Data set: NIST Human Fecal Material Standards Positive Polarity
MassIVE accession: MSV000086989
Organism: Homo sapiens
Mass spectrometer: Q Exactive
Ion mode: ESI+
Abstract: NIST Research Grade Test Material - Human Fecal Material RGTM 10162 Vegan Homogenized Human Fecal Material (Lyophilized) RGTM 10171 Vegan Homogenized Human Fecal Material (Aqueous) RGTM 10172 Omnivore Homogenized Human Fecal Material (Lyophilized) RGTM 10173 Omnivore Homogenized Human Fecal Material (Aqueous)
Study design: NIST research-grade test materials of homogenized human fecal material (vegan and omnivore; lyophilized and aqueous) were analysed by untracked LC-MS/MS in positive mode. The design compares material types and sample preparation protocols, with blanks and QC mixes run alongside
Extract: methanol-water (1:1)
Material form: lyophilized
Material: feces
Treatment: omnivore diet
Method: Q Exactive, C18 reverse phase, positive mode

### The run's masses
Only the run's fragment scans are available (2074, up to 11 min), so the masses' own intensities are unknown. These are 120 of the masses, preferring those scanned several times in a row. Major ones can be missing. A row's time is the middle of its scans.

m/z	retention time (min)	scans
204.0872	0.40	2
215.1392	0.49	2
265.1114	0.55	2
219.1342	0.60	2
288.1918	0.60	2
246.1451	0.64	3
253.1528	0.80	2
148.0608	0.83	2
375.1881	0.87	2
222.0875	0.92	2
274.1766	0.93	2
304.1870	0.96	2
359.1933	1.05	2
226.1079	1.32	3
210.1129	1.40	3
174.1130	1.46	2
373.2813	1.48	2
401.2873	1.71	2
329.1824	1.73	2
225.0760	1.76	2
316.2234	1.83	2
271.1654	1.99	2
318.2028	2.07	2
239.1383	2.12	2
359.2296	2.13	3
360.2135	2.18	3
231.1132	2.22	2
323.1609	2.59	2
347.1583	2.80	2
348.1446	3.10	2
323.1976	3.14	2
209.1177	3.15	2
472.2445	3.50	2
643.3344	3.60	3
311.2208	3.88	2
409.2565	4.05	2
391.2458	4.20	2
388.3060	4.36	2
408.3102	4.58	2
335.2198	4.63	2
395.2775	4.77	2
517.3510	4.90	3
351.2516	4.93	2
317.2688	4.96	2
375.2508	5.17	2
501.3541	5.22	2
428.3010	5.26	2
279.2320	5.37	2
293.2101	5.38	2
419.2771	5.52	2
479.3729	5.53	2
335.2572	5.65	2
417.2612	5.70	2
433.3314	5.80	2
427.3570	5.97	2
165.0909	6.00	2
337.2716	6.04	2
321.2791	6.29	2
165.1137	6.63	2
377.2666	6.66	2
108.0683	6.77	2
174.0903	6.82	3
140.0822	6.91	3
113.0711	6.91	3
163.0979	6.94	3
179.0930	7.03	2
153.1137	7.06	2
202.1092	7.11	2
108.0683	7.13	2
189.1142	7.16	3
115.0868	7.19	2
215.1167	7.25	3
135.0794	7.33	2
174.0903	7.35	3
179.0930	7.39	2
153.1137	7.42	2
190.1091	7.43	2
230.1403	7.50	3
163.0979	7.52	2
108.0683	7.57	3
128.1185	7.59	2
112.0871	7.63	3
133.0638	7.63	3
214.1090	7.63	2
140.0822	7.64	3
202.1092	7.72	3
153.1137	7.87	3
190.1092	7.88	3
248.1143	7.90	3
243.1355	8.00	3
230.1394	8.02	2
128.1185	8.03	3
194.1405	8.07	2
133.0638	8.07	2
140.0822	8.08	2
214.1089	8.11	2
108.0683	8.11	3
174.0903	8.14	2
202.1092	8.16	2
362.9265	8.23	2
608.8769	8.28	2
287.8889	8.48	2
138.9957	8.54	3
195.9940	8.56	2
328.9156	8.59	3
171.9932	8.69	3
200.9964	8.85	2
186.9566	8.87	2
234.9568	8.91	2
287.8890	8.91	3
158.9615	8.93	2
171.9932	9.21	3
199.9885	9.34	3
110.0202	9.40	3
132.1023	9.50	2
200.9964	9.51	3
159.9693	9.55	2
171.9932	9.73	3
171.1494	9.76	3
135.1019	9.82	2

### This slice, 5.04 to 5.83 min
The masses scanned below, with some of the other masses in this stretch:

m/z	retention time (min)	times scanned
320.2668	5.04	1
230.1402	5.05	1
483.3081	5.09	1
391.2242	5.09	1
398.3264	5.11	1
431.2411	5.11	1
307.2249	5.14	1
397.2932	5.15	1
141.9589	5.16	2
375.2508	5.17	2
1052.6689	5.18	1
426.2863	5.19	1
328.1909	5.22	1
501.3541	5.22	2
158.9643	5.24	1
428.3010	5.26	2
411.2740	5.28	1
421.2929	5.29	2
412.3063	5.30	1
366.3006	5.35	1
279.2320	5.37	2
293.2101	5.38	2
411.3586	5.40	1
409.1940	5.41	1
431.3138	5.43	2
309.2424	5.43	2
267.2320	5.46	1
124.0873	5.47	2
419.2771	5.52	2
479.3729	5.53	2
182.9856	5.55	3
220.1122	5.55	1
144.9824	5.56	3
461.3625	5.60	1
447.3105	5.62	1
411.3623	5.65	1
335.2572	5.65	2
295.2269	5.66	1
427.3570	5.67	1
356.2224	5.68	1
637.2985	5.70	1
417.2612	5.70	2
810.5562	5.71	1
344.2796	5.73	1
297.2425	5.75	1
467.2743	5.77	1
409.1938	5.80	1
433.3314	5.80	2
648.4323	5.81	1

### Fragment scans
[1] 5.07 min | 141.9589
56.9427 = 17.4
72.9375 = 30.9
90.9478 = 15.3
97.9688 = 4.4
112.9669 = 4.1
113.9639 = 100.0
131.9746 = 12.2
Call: Likely inorganic or metal-containing ion. (p = 0.80)

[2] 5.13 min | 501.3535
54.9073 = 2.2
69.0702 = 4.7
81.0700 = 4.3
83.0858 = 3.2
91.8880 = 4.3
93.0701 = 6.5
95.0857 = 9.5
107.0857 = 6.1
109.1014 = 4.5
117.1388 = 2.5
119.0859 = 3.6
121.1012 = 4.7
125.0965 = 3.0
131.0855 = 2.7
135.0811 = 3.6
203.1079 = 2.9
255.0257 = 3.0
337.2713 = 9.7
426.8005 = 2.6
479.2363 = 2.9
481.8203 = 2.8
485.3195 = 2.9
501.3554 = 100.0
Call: Candidate ion formulas, none certain: C26H49N2O7+, score 0.33. Low-mass fragments fit 135.0811 C9H11O+, 131.0855 C10H11+, 125.0965 C8H13O+, 121.1012 C9H13+, 119.0859 C9H11+, 117.1388 C6H17N2+, 109.1014 C8H13+, 107.0857 C8H11+, 95.0857 C7H11+, 93.0701 C7H9+, 83.0858 C6H11+, 81.0700 C6H9+, 69.0702 C5H9+.

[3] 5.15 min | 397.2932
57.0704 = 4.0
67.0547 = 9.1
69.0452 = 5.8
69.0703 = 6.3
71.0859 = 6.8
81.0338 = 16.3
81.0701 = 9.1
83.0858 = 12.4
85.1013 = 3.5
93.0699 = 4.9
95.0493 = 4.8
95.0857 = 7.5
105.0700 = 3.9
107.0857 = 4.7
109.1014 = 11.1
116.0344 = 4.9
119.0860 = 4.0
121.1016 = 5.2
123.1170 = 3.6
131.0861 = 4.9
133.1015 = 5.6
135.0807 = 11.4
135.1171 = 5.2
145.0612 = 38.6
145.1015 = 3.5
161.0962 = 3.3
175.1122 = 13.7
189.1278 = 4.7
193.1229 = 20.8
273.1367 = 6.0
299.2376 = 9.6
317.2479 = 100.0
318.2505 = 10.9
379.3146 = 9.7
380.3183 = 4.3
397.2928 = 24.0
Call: Best ion formula, uncertain: C21H42NaO5+. Another ion of the same compound would help confirm this.

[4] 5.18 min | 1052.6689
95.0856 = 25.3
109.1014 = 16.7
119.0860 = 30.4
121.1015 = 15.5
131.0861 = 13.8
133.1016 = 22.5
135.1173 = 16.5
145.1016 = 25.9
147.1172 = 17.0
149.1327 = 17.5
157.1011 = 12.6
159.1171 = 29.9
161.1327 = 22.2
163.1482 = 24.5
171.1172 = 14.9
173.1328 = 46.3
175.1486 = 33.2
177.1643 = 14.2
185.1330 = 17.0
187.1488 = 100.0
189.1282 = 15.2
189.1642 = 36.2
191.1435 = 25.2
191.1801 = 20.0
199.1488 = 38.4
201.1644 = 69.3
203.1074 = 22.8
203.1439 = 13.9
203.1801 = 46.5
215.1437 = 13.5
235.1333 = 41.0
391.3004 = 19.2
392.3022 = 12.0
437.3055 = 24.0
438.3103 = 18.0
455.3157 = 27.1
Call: Low-mass fragments fit 173.1328 C13H17+, 171.1172 C13H15+, 163.1482 C12H19+, 161.1327 C12H17+, 159.1171 C12H15+, 157.1011 C12H13+, 149.1327 C11H17+, 147.1172 C11H15+, 145.1016 C11H13+, 135.1173 C10H15+, 133.1016 C10H13+, 131.0861 C10H11+, 121.1015 C9H13+, 119.0860 C9H11+, 109.1014 C8H13+, 95.0856 C7H11+.

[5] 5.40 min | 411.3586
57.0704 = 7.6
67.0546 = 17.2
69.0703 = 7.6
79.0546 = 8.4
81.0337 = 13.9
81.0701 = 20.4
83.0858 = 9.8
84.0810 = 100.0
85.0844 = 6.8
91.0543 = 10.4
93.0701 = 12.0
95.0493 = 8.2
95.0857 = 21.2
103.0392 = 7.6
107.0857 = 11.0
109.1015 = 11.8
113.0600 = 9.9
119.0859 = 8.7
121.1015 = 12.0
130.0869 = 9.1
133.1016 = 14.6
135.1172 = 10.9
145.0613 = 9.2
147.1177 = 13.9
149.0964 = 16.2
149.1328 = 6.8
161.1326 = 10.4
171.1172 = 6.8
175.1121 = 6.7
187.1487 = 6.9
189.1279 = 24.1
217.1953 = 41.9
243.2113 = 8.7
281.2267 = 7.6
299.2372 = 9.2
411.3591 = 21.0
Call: C24H47N2O3+; most likely C24H46N2O3 as [M+H]+. No structure assigned. (p = 0.92). Class: Carboxylic acids and derivatives.
Fragment ions:
57.0704: C4H9+
67.0546: C5H7+
69.0703: C5H9+
79.0546: C6H7+
81.0337: C5H5O+
81.0701: C6H9+
83.0858: C6H11+
84.0810: C5H10N+
91.0543: C7H7+
93.0701: C7H9+
95.0493: C6H7O+
95.0857: C7H11+
103.0392: C4H7O3+
107.0857: C8H11+
109.1015: C8H13+
113.0600: C6H9O2+
119.0859: C9H11+
121.1015: C9H13+
130.0869: C6H12NO2+
133.1016: C10H13+
135.1172: C10H15+
145.0613: C5H9N2O3+
147.1177: C11H15+
149.0964: C10H13O+
149.1328: C11H17+
161.1326: C12H17+
171.1172: C13H15+
175.1121: C12H15O+
187.1487: C14H19+
189.1279: C13H17O+
217.1953: C16H25+
411.3591: precursor

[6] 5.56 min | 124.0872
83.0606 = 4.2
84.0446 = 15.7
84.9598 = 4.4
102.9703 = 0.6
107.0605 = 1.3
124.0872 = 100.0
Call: Best ion formula, uncertain: C6H10N3+.

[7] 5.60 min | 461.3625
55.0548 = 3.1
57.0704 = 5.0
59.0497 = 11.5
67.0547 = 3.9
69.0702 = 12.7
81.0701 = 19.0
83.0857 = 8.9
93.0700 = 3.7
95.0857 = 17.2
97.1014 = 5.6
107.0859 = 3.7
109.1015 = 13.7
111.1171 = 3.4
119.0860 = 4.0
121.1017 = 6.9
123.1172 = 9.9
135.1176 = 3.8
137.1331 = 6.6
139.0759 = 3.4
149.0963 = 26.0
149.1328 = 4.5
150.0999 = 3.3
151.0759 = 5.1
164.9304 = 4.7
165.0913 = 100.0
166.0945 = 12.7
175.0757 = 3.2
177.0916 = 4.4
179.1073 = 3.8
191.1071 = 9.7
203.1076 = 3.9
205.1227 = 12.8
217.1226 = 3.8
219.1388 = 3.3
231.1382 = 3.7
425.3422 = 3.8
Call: Tentatively 13'-carboxy-alpha-tocopherol, Cc1c(C)c2c(c(C)c1O)CCC(C)(CCCC(C)CCCC(C)CCCC(C)C(=O)O)O2 or a related isomer (C29H48O4, [M+H]+). (p = 0.52).
Fragment ions:
57.0704: C4H9+
59.0497: C3H7O+
69.0702: C5H9+
81.0701: C6H9+
83.0857: C6H11+
95.0857: C7H11+
97.1014: C7H13+
109.1015: C8H13+
119.0860: C9H11+
121.1017: C9H13+
123.1172: C9H15+
137.1331: C10H17+
149.0963: C10H13O+
149.1328: C11H17+
151.0759: C9H11O2+
165.0913: C10H13O2+
177.0916: C11H13O2+
191.1071: C12H15O2+
205.1227: C13H17O2+

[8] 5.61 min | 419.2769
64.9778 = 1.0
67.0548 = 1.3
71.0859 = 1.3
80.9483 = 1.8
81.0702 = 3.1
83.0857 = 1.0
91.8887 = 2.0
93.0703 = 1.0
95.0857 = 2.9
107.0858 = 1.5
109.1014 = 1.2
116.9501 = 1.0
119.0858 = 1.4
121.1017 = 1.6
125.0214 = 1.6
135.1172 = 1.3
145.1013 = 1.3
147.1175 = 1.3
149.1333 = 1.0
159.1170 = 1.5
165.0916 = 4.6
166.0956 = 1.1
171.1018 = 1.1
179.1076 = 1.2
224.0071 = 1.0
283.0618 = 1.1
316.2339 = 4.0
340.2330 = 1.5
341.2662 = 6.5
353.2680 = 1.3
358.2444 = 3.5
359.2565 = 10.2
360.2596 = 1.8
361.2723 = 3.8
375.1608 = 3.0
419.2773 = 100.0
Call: C23H40NaO5+; most likely C23H40O5 as [M+Na]+. No structure assigned. A better scan would help confirm this. (p = 0.75).
Fragment ions:
67.0548: C5H7+
71.0859: C5H11+
81.0702: C6H9+
83.0857: C6H11+
93.0703: C7H9+
95.0857: C7H11+
107.0858: C8H11+
109.1014: C8H13+
119.0858: C9H11+
121.1017: C9H13+
125.0214: C4H6NaO3+
135.1172: C10H15+
145.1013: C11H13+
147.1175: C11H15+
149.1333: C11H17+
159.1170: C12H15+
165.0916: C10H13O2+
171.1018: C9H15O3+
179.1076: C11H15O2+
359.2565: C21H36NaO3+ (loss of C2H4O2)
361.2723: C21H38NaO3+ (loss of C2H2O2)
419.2773: precursor

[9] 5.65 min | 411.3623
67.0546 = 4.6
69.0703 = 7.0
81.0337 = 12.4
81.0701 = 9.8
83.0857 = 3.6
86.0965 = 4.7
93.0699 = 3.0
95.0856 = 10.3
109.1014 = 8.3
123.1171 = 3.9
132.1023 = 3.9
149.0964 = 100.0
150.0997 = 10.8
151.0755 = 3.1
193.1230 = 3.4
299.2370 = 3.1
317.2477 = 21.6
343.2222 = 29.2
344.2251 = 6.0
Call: Best ion formula, uncertain: C29H47O+. Another ion of the same compound would help confirm this. (p = 0.59).
Fragment ions:
67.0546: C5H7+
69.0703: C5H9+
81.0337: C5H5O+
81.0701: C6H9+
95.0856: C7H11+
109.1014: C8H13+
149.0964: C10H13O+

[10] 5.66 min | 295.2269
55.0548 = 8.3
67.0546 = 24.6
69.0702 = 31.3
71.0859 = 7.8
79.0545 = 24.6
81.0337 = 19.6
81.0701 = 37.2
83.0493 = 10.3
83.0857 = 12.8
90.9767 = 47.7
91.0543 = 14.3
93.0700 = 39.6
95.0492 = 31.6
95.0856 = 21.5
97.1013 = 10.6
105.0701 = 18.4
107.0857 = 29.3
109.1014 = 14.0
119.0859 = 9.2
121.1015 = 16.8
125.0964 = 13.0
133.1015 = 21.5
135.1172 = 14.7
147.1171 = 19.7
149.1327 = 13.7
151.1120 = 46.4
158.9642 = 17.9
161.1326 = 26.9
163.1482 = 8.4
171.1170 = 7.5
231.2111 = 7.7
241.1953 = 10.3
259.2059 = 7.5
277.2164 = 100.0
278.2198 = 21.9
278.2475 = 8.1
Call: C18H31O3+; most likely C18H30O3 as [M+H]+. No structure assigned. (p = 0.87).
Fragment ions:
55.0548: C4H7+
67.0546: C5H7+
69.0702: C5H9+
71.0859: C5H11+
79.0545: C6H7+
81.0337: C5H5O+
81.0701: C6H9+
83.0493: C5H7O+
83.0857: C6H11+
91.0543: C7H7+
93.0700: C7H9+
95.0492: C6H7O+
95.0856: C7H11+
97.1013: C7H13+ (loss of C11H18O3)
105.0701: C8H9+ (loss of C10H22O3)
107.0857: C8H11+ (loss of C10H20O3)
109.1014: C8H13+ (loss of C10H18O3)
119.0859: C9H11+ (loss of C9H20O3)
121.1015: C9H13+ (loss of C9H18O3)
125.0964: C8H13O+ (loss of C10H18O2)
133.1015: C10H13+ (loss of C8H18O3)
135.1172: C10H15+ (loss of C8H16O3)
147.1171: C11H15+ (loss of C7H16O3)
149.1327: C11H17+ (loss of C7H14O3)
151.1120: C10H15O+ (loss of C8H16O2)
161.1326: C12H17+ (loss of C6H14O3)
163.1482: C12H19+ (loss of C6H12O3)
231.2111: C17H27+ (loss of CH2O2 + H2O)
241.1953: C18H25+ (loss of 3 H2O)
259.2059: C18H27O+ (loss of 2 H2O)
277.2164: C18H29O2+ (loss of H2O)

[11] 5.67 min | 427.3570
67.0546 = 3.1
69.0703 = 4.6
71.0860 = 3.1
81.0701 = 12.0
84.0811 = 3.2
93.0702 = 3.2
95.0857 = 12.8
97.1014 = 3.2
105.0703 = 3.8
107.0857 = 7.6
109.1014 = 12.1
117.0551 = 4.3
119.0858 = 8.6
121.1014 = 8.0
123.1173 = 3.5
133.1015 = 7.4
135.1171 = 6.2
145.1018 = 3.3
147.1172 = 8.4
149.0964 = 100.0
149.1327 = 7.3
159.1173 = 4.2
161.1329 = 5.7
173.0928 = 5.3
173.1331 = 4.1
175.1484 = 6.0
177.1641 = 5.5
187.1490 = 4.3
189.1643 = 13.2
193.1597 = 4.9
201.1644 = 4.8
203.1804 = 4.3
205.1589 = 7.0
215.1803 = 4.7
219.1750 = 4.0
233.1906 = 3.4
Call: The ion is C29H47O2+. (p = 0.99).
Fragment ions:
69.0703: C5H9+
81.0701: C6H9+
95.0857: C7H11+
107.0857: C8H11+
109.1014: C8H13+
119.0858: C9H11+
121.1014: C9H13+
133.1015: C10H13+
135.1171: C10H15+
147.1172: C11H15+
149.0964: C10H13O+
149.1327: C11H17+
159.1173: C12H15+
161.1329: C12H17+
173.1331: C13H17+
175.1484: C13H19+
177.1641: C13H21+
187.1490: C14H19+
189.1643: C14H21+
193.1597: C13H21O+
201.1644: C15H21+
203.1804: C15H23+
205.1589: C14H21O+
215.1803: C16H23+

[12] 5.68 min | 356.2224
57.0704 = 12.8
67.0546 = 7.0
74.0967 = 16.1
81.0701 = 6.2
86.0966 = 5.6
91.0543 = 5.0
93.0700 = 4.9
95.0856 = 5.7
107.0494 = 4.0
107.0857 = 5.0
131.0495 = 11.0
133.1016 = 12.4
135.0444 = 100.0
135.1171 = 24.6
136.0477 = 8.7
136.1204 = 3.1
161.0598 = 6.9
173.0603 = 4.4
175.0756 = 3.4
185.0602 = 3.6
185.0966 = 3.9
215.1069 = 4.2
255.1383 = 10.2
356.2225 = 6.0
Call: The ion is C22H30NO3+. (p = 1.00).
Fragment ions:
57.0704: C4H9+
67.0546: C5H7+
74.0967: C4H12N+
81.0701: C6H9+
86.0966: C5H12N+
91.0543: C7H7+
93.0700: C7H9+
95.0856: C7H11+
107.0857: C8H11+
131.0495: C9H7O+
133.1016: C10H13+
135.0444: C8H7O2+
135.1171: C10H15+
161.0598: C10H9O2+ (loss of C12H21NO)
173.0603: C11H9O2+ (loss of C11H21NO)
215.1069: C14H15O2+ (loss of C8H15NO)
255.1383: C17H19O2+ (loss of C5H11NO)
356.2225: precursor

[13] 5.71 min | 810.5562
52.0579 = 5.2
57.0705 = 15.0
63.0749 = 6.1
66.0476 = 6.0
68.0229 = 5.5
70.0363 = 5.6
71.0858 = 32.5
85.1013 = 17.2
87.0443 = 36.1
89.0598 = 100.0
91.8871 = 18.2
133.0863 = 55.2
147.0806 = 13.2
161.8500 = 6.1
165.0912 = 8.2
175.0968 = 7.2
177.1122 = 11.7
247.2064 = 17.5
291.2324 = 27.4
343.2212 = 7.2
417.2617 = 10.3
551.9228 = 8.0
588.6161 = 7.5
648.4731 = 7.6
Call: C41H80NO14+; most likely C41H76O14 as [M+NH4]+. No structure assigned. (p = 0.94).
Structure candidates for C41H76O14 [M+NH4]+, most likely first:
CCCCCCCCCc1ccc(OCCOCCOCCOCCOCCOCCOCCOCCOCCOCCOCCOCCOCCO)cc1 (0.44)
CCCCCC(C)(CC)c1ccc(OCCOCCOCCOCCOCCOCCOCCOCCOCCOCCOCCOCCOCCO)cc1 (0.04)
CCCCCCC(C)(C)c1ccc(OCCOCCOCCOCCOCCOCCOCCOCCOCCOCCOCCOCCOCCO)cc1 (0.04)
CCC(C)CCC(CC)c1ccc(OCCOCCOCCOCCOCCOCCOCCOCCOCCOCCOCCOCCOCCO)cc1 (0.03)
not listed (0.45)
Fragment ions:
57.0705: C4H9+
71.0858: C5H11+
85.1013: C6H13+
87.0443: C4H7O2+
89.0598: C4H9O2+
133.0863: C6H13O3+
147.0806: C10H11O+
165.0912: C10H13O2+
175.0968: C8H15O4+
177.1122: C8H17O4+
247.2064: C17H27O+
291.2324: C19H31O2+

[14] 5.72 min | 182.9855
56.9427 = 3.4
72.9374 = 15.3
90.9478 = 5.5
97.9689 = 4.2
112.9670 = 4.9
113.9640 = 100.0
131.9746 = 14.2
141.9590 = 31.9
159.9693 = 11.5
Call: Likely inorganic or metal-containing ion. (p = 0.80)

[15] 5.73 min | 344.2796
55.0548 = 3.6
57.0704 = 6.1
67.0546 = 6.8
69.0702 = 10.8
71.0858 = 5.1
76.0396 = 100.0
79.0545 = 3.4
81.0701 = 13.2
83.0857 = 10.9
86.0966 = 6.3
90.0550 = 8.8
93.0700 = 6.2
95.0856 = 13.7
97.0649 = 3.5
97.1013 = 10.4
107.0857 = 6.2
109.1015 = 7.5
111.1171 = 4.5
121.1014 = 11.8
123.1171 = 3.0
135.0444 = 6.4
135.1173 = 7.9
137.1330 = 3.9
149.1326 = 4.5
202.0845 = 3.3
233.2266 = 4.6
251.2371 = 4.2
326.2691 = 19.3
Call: The ion is C19H38NO4+. (p = 1.00).
Fragment ions:
57.0704: C4H9+
67.0546: C5H7+
69.0702: C5H9+
71.0858: C5H11+
76.0396: C2H6NO2+
81.0701: C6H9+
83.0857: C6H11+
86.0966: C5H12N+
90.0550: C3H8NO2+
93.0700: C7H9+
95.0856: C7H11+
97.1013: C7H13+
107.0857: C8H11+
109.1015: C8H13+
111.1171: C8H15+
121.1014: C9H13+
135.0444: C8H7O2+
135.1173: C10H15+
149.1326: C11H17+
233.2266: C17H29+
251.2371: C17H31O+ (loss of C2H7NO3)
326.2691: C19H36NO3+ (loss of H2O)

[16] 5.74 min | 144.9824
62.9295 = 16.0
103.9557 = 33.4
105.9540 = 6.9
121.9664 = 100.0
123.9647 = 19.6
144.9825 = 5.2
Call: Likely inorganic or metal-containing ion. (p = 0.80)

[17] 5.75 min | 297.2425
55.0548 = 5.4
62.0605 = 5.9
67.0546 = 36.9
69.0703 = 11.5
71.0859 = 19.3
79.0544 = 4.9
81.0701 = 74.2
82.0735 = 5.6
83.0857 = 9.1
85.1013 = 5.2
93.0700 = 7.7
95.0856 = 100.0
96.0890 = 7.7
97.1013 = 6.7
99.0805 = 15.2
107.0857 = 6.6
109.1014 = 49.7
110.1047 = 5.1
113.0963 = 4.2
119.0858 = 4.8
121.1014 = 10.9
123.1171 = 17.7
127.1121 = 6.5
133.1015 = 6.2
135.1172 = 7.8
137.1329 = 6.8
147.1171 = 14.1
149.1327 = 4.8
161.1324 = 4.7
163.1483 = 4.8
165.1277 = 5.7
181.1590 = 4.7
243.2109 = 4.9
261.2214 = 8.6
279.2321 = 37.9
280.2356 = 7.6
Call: The ion is C18H33O3+. (p = 1.00).
Fragment ions:
55.0548: C4H7+
67.0546: C5H7+
69.0703: C5H9+
71.0859: C5H11+
79.0544: C6H7+
81.0701: C6H9+
83.0857: C6H11+
85.1013: C6H13+
93.0700: C7H9+
95.0856: C7H11+
97.1013: C7H13+
99.0805: C6H11O+ (loss of C12H22O2)
107.0857: C8H11+ (loss of C10H22O3)
109.1014: C8H13+ (loss of C10H20O3)
113.0963: C7H13O+ (loss of C11H20O2)
119.0858: C9H11+
121.1014: C9H13+ (loss of C9H20O3)
123.1171: C9H15+ (loss of C9H18O3)
127.1121: C8H15O+ (loss of C10H18O2)
133.1015: C10H13+
135.1172: C10H15+ (loss of C8H18O3)
137.1329: C10H17+ (loss of C8H16O3)
147.1171: C11H15+
149.1327: C11H17+ (loss of C7H16O3)
161.1324: C12H17+
163.1483: C12H19+ (loss of C6H14O3)
165.1277: C11H17O+ (loss of C7H16O2)
181.1590: C12H21O+ (loss of C6H12O2)
243.2109: C18H27+ (loss of 3 H2O)
261.2214: C18H29O+ (loss of 2 H2O)
279.2321: C18H31O2+ (loss of H2O)

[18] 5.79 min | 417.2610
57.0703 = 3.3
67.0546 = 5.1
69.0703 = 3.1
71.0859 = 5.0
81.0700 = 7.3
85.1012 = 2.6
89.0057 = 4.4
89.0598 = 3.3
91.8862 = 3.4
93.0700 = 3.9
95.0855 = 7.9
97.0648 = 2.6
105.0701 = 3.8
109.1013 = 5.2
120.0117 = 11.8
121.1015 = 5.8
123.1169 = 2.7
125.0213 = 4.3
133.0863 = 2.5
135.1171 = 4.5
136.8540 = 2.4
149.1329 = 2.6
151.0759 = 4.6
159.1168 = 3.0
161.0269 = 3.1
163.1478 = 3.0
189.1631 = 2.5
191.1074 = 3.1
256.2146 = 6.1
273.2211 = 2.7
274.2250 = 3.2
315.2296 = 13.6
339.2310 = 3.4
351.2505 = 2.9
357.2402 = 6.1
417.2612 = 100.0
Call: C23H38NaO5+; most likely C23H38O5 as [M+Na]+. No structure assigned. (p = 0.77).
Fragment ions:
57.0703: C4H9+
67.0546: C5H7+
69.0703: C5H9+
71.0859: C5H11+
81.0700: C6H9+
85.1012: C6H13+
93.0700: C7H9+
95.0855: C7H11+
97.0648: C6H9O+
105.0701: C8H9+
109.1013: C8H13+
121.1015: C9H13+
123.1169: C9H15+
125.0213: C4H6NaO3+
135.1171: C10H15+
149.1329: C11H17+
151.0759: C9H11O2+
159.1168: C12H15+
163.1478: C12H19+
191.1074: C12H15O2+
273.2211: C19H29O+ (loss of C4H9NaO4)
315.2296: C19H32NaO2+ (loss of C4H6O3)
339.2310: C21H32NaO2+ (loss of C2H6O3)
351.2505: C19H36NaO4+ (loss of C4H2O)
357.2402: C21H34NaO3+ (loss of C2H4O2)
417.2612: precursor

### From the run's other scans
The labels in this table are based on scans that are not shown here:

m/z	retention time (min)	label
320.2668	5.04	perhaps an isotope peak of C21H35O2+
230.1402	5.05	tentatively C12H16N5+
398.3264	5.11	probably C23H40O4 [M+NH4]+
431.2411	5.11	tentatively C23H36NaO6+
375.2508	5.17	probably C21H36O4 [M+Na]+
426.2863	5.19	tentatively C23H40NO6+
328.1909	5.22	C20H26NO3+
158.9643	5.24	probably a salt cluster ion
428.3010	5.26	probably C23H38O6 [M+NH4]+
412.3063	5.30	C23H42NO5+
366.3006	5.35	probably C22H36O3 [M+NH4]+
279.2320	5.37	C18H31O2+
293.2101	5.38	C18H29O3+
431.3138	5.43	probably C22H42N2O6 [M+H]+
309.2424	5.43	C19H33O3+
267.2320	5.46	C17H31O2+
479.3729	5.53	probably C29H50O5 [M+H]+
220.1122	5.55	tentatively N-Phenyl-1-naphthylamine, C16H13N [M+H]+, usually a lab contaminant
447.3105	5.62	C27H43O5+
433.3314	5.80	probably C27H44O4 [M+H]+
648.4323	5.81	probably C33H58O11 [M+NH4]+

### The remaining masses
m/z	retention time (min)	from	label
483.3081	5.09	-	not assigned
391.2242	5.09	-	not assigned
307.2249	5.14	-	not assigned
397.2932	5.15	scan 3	tentatively C21H42NaO5+
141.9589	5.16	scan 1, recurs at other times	probably an inorganic or metal-containing ion (perhaps background, or a peak's tail)
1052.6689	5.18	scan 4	not assigned
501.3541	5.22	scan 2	not assigned
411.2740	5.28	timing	probably [M+H]+ of the molecule that gives 428.3010 (C23H38O6)
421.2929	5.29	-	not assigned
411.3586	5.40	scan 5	probably C24H46N2O3 [M+H]+
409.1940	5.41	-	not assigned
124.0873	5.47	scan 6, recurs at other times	tentatively C6H10N3+ (perhaps background, or a peak's tail)
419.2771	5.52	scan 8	probably C23H40O5 [M+Na]+
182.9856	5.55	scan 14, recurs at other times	probably an inorganic or metal-containing ion (perhaps background, or a peak's tail)
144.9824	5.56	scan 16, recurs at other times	probably an inorganic or metal-containing ion (perhaps background, or a peak's tail)
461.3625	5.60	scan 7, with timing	tentatively 13'-carboxy-alpha-tocopherol or an isomer, C29H48O4 [M+H]+, though it may just be [M+H-H2O]+ of the molecule that gives 479.3729 (C29H50O5)
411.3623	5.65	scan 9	tentatively C29H47O+
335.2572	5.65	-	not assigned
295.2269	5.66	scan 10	probably C18H30O3 [M+H]+
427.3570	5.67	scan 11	C29H47O2+
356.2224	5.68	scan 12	C22H30NO3+
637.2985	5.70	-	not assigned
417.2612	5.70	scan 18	probably C23H38O5 [M+Na]+
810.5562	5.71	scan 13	probably C41H76O14 [M+NH4]+
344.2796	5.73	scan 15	C19H38NO4+
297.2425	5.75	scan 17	C18H33O3+
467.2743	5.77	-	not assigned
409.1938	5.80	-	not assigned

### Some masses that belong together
- At 5.26 min, 2 masses probably come from one molecule, C23H38O6: 428.3010 [M+NH4]+ and 411.2740 [M+H]+.